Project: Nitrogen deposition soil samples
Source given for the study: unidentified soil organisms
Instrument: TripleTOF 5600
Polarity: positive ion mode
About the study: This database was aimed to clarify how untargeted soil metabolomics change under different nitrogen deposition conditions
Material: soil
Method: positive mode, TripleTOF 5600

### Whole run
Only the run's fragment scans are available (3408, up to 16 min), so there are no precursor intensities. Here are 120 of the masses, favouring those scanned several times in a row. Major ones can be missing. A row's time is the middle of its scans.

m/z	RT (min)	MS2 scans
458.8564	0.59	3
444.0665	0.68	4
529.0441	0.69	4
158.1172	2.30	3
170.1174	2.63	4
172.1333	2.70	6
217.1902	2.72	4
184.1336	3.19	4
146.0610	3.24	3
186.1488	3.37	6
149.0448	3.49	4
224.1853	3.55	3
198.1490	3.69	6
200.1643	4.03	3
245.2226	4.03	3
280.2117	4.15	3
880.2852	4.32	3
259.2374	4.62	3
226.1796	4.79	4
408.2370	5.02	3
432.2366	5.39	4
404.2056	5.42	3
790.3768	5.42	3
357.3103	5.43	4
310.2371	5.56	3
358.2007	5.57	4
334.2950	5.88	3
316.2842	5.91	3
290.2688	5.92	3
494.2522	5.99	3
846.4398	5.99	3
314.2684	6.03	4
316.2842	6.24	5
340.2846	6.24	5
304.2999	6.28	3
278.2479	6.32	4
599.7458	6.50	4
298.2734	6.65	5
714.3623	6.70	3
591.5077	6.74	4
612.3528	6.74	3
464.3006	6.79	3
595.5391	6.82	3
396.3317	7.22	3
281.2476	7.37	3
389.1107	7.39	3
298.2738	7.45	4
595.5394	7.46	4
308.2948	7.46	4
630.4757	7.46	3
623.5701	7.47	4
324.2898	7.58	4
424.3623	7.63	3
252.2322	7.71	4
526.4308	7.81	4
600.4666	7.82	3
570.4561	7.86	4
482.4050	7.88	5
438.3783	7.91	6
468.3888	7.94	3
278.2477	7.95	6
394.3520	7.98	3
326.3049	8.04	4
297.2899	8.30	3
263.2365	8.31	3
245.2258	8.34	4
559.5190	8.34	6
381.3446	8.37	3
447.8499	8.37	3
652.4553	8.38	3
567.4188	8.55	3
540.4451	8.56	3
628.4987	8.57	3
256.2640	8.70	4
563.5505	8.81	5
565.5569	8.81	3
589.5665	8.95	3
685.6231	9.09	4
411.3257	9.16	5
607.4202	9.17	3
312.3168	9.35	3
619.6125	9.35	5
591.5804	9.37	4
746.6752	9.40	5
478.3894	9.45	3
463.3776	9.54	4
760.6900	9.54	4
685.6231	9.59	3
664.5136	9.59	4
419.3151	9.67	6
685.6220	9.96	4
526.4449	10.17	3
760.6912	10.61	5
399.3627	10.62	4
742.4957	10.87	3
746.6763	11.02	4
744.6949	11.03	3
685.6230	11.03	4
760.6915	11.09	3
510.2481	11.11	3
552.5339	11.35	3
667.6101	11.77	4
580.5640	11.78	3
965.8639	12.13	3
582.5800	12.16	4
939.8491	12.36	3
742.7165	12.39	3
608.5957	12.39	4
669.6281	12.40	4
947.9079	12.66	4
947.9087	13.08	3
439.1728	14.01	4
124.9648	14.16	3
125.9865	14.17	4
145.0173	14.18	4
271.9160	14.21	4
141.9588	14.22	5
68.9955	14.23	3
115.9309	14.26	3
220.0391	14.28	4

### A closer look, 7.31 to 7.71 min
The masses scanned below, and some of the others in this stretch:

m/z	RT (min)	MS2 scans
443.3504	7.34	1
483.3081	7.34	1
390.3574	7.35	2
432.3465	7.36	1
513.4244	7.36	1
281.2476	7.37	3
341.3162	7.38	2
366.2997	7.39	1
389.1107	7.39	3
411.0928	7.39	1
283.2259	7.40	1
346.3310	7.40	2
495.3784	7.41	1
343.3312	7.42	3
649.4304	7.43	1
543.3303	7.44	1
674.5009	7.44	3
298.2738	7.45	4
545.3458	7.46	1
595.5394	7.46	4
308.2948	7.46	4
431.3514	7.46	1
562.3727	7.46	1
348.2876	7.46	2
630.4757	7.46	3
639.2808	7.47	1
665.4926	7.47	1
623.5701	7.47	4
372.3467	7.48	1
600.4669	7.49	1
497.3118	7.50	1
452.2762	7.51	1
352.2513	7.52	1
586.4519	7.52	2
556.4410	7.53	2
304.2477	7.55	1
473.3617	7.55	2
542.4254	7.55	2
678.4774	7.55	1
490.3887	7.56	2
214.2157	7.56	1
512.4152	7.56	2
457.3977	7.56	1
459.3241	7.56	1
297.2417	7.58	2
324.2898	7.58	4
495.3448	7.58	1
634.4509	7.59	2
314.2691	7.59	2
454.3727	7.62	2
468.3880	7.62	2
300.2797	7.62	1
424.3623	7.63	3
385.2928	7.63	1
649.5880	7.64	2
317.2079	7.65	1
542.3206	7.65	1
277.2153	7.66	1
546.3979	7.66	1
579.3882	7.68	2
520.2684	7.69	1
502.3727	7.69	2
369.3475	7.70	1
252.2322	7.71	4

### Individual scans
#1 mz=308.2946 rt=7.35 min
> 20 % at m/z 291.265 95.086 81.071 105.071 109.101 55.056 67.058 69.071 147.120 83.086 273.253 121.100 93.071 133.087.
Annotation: Small ions: 105.071 C8H9+, 95.086 C7H11+, 83.086 C6H11+, 81.071 C6H9+.

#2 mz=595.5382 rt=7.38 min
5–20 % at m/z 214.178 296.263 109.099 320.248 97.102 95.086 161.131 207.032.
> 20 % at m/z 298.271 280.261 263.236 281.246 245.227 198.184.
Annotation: The ion at 298.271 would be the monomer if this is a proton-bound dimer. Small ions: 97.102 C7H13+, 95.086 C7H11+.

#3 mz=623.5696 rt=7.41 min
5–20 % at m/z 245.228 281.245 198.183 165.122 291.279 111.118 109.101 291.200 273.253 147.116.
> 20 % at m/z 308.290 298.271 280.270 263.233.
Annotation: Small ions: 147.116 C11H15+, 109.101 C8H13+.

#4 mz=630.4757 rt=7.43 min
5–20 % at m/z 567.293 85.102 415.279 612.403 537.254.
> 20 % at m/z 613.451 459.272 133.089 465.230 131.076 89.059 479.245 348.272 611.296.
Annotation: Ion formula probably C31H68NO11+. A better scan would help confirm this.

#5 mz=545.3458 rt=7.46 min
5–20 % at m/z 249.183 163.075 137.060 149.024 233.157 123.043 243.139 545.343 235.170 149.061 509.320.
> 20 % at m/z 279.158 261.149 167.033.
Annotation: Likely formula C32H48O7 ([M+H]+, ion C32H49O7+). Likely class: Benzene and substituted derivatives.
Peak assignments: 545.343 C32H49O7+ (precursor); 279.158 C16H23O4+; 261.149 C16H21O3+; 243.139 C16H19O2+; 235.170 C15H23O2+; 167.033 C8H7O4+; 163.075 C10H11O2+; 149.024 C8H5O3+; 137.060 C8H9O2+; 123.043 C7H7O2+

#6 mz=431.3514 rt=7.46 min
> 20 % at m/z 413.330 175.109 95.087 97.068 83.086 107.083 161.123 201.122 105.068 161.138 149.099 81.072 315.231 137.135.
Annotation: Small ions: 83.086 C6H11+.

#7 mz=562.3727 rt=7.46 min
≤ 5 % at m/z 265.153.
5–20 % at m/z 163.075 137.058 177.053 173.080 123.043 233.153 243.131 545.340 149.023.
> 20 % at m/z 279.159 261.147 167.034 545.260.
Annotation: Elutes with scan 5, and the two masses fit one molecule, C32H48O7, as [M+H]+ there and [M+NH4]+ here. The ion is then C32H52NO7+.
Peak assignments: 279.159 C16H23O4+; 233.153 C15H21O2+; 167.034 C8H7O4+; 163.075 C10H11O2+; 149.023 C8H5O3+

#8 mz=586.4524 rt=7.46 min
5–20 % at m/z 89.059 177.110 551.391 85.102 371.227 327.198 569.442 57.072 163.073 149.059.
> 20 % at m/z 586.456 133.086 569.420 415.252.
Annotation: Likely formula C29H60O10 ([M+NH4]+, ion C29H64NO10+). Likely class: Organooxygen compounds. A better scan would help confirm this.
Peak assignments: 586.456 C29H64NO10+ (precursor); 415.252 C18H39O10+; 371.227 C16H35O9+; 149.059 C9H9O2+; 133.086 C6H13O3+; 89.059 C4H9O2+; 85.102 C6H13+
Ranked candidates for C29H60O10 [M+NH4]+: CCCCCCCCCCCOCCOCCOCCOCCOCCOCCOCCOCCOCCO 0.22; CCCCCCCCCC(C)OCCOCCOCCOCCOCCOCCOCCOCCOCCO (in silico) 0.05; none of these 0.73

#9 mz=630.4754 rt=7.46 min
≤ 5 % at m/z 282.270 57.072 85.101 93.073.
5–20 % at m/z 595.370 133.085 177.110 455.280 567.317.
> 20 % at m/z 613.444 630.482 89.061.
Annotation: Composition C31H68NO11+; not identified further. A better scan would help confirm this.

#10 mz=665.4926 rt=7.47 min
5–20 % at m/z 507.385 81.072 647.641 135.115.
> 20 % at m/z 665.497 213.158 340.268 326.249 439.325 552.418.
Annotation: Tentatively CCC(C)C1NC(=O)C(CC(C)C)NC(=O)C(CC(C)C)NC(=O)C(C(C)C)NC(=O)C(C(C)CC)NC(=O)C(CC(C)C)NC1=O or a related isomer (C35H64N6O6, [M+H]+).
Peak assignments: 665.497 C35H65N6O6+ (precursor); 552.418 C34H54N3O3+; 439.325 C18H43N6O6+; 326.249 C22H32NO+
Ranked candidates for C35H64N6O6 [M+H]+: CCC(C)C1NC(=O)C(CC(C)C)NC(=O)C(CC(C)C)NC(=O)C(C(C)C)NC(=O)C(C(C)CC)NC(=O)C(CC(C)C)NC1=O 0.49; none of these 0.51

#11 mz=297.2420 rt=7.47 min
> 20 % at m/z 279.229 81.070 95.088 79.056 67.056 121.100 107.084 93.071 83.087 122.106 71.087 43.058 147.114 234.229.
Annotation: Composition C18H33O3+; not identified further. Much of the strong signal is not assigned to this ion.

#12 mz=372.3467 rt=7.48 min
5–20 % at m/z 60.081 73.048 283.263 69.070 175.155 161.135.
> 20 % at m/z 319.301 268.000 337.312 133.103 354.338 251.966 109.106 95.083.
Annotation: Composition C22H46NO3+; not identified further.
Peak assignments: 354.338 C22H44NO2+ loss of H2O; 337.312 C22H41O2+ loss of H2O + NH3; 319.301 C22H39O+ loss of 2 H2O + NH3; 283.263 C18H35O2+ loss of C4H11NO; 69.070 C5H9+

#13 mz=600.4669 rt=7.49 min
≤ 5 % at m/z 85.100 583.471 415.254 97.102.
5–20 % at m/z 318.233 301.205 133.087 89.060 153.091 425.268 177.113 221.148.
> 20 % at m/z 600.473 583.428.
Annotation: Composition C30H66NO10+; not identified further.

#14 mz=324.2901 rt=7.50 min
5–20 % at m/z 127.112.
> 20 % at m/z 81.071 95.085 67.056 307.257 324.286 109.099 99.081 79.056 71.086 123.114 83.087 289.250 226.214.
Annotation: Ion formula probably C20H38NO2+. A better scan would help confirm this.

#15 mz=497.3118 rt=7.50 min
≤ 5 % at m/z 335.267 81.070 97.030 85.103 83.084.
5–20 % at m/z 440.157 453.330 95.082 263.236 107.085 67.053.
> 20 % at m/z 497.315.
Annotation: Small ions: 107.085 C8H11+, 81.070 C6H9+.

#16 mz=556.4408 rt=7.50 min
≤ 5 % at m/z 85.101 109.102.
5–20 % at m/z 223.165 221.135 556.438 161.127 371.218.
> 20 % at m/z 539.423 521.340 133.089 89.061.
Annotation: Ion formula probably C28H62NO9+. Much of the strong signal is not assigned to this ion.

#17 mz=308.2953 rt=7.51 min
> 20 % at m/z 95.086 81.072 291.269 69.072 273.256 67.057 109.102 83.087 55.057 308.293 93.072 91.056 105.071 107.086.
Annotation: Likely formula C20H37NO ([M+H]+, ion C20H38NO+).
Peak assignments: 308.293 C20H38NO+ (precursor); 291.269 C20H35O+ loss of NH3; 109.102 C8H13+; 107.086 C8H11+; 105.071 C8H9+; 95.086 C7H11+; 83.087 C6H11+

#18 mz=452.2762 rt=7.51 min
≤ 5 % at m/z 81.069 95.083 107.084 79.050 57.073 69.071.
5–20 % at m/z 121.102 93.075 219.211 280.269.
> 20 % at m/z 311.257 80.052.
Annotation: LPE 16:1, C21H42NO7P, [M+H]+; lysophosphatidylethanolamine by its class-specific fragments.
Peak assignments: 311.257 C19H35O3+; 219.211 C16H27+; 121.102 C9H13+

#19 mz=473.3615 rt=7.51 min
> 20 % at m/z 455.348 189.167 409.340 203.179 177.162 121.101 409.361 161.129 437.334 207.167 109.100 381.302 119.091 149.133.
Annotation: Small ions: 149.133 C11H17+, 121.101 C9H13+.

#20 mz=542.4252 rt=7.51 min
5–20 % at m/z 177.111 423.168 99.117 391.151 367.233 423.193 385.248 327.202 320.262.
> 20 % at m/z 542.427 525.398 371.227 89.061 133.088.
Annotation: Ion formula probably C27H60NO9+.
Peak assignments: 542.427 C27H60NO9+ (precursor); 525.398 C27H57O9+ loss of NH3; 371.227 C16H35O9+; 327.202 C14H31O8+; 177.111 C8H17O4+; 99.117 C7H15+

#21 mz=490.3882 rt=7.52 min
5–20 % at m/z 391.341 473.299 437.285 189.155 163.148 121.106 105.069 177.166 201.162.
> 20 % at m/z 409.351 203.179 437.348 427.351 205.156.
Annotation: Composition C30H52NO4+; not identified further. A better scan would help confirm this. Much of the strong signal is not assigned to this ion.

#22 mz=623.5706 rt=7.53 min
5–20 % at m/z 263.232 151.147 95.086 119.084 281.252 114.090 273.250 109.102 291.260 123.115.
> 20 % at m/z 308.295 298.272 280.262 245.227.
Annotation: Small ions: 109.102 C8H13+, 95.086 C7H11+.

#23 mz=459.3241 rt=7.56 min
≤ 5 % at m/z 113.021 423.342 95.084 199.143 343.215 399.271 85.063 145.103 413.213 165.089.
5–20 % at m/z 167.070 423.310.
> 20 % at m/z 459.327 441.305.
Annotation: Ion formula probably C30H44NaO2+. This ion alone may not settle the call.

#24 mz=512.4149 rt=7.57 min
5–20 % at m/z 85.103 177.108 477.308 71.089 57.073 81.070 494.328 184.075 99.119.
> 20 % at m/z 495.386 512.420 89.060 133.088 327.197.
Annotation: Ion formula probably C26H58NO8+. A better scan would help confirm this.

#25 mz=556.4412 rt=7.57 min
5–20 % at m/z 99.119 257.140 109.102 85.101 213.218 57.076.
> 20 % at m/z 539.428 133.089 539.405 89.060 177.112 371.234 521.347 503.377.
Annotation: Composition C28H62NO9+; not identified further.

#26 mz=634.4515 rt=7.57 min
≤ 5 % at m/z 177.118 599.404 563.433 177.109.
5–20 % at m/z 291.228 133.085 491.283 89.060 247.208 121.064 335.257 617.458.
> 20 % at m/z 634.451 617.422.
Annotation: Composition C33H64NO10+; not identified further.

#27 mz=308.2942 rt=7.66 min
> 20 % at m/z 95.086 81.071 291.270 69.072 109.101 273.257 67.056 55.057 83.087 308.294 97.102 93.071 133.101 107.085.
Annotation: Likely formula C20H37NO ([M+H]+, ion C20H38NO+).
Peak assignments: 308.294 C20H38NO+ (precursor); 291.270 C20H35O+ loss of NH3; 273.257 C20H33+ loss of H2O + NH3; 133.101 C10H13+; 109.101 C8H13+; 107.085 C8H11+; 97.102 C7H13+; 95.086 C7H11+; 83.087 C6H11+; 81.071 C6H9+

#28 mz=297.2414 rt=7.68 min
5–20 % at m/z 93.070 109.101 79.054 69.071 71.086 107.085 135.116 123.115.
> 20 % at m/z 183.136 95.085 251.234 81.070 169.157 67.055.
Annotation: Composition C18H33O3+; not identified further.
Peak assignments: 109.101 C8H13+; 107.085 C8H11+; 95.085 C7H11+; 93.070 C7H9+; 81.070 C6H9+; 79.054 C6H7+; 71.086 C5H11+; 69.071 C5H9+; 67.055 C5H7+

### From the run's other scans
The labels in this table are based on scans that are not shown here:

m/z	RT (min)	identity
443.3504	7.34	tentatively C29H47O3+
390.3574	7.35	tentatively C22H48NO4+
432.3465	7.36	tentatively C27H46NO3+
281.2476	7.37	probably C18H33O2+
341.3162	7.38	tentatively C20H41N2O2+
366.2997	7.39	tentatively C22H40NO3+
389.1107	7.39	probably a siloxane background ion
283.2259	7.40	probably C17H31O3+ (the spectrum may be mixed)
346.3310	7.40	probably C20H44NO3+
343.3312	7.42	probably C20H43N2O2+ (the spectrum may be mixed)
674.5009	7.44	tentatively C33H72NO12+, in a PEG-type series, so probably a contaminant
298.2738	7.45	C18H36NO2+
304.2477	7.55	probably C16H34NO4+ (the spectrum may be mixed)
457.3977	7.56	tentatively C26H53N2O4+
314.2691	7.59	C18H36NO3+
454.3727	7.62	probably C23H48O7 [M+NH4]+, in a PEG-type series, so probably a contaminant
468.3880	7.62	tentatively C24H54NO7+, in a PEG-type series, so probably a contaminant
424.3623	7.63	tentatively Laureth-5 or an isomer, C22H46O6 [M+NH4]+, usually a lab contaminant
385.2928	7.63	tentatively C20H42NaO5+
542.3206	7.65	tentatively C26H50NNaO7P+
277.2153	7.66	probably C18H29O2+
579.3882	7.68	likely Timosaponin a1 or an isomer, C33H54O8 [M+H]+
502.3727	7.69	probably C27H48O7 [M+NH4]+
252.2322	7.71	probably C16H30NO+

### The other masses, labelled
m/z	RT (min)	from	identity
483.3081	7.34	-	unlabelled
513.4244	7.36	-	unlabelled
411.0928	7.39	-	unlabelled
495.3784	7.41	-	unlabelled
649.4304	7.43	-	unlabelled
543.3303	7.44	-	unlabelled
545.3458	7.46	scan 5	probably C32H48O7 [M+H]+
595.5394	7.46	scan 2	unlabelled
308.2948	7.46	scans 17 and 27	probably C20H37NO [M+H]+
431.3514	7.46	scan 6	unlabelled
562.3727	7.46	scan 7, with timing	probably [M+NH4]+ of the molecule that gives 545.3458 (C32H48O7)
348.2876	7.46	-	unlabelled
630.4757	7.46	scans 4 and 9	tentatively C31H68NO11+, in a PEG-type series, so probably a contaminant
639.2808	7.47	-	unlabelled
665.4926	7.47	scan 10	tentatively CCC(C)C1NC(=O)C(CC(C)C)NC(=O)C(CC(C)C)NC(=O)C(C(C)C)NC(=O)C(C(C)CC)NC(=O)C(CC(C)C)NC1=O or an isomer, C35H64N6O6 [M+H]+
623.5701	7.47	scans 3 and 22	unlabelled
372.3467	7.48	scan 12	C22H46NO3+
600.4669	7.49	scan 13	probably C30H66NO10+
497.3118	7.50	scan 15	unlabelled
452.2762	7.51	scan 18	LPE 16:1, C21H42NO7P [M+H]+
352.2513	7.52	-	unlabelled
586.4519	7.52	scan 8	probably C29H60O10 [M+NH4]+, in a PEG-type series, so probably a contaminant
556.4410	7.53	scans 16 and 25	tentatively C28H62NO9+ (the spectrum may be mixed), in a PEG-type series, so probably a contaminant
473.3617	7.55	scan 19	unlabelled
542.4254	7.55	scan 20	tentatively C27H60NO9+, in a PEG-type series, so probably a contaminant
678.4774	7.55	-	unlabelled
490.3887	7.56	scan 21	probably C30H52NO4+ (the spectrum may be mixed)
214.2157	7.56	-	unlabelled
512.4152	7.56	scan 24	tentatively C26H58NO8+, in a PEG-type series, so probably a contaminant
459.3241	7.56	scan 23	tentatively C30H44NaO2+
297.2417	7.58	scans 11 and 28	probably C18H33O3+ (the spectrum may be mixed)
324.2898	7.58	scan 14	tentatively C20H38NO2+
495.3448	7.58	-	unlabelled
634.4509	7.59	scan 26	probably C33H64NO10+
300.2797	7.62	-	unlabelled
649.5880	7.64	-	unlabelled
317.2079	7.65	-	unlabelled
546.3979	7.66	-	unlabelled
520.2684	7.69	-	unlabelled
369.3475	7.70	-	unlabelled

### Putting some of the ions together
- At 7.46 min, 2 masses probably come from one molecule, C32H48O7: 545.3458 [M+H]+ and 562.3727 [M+NH4]+.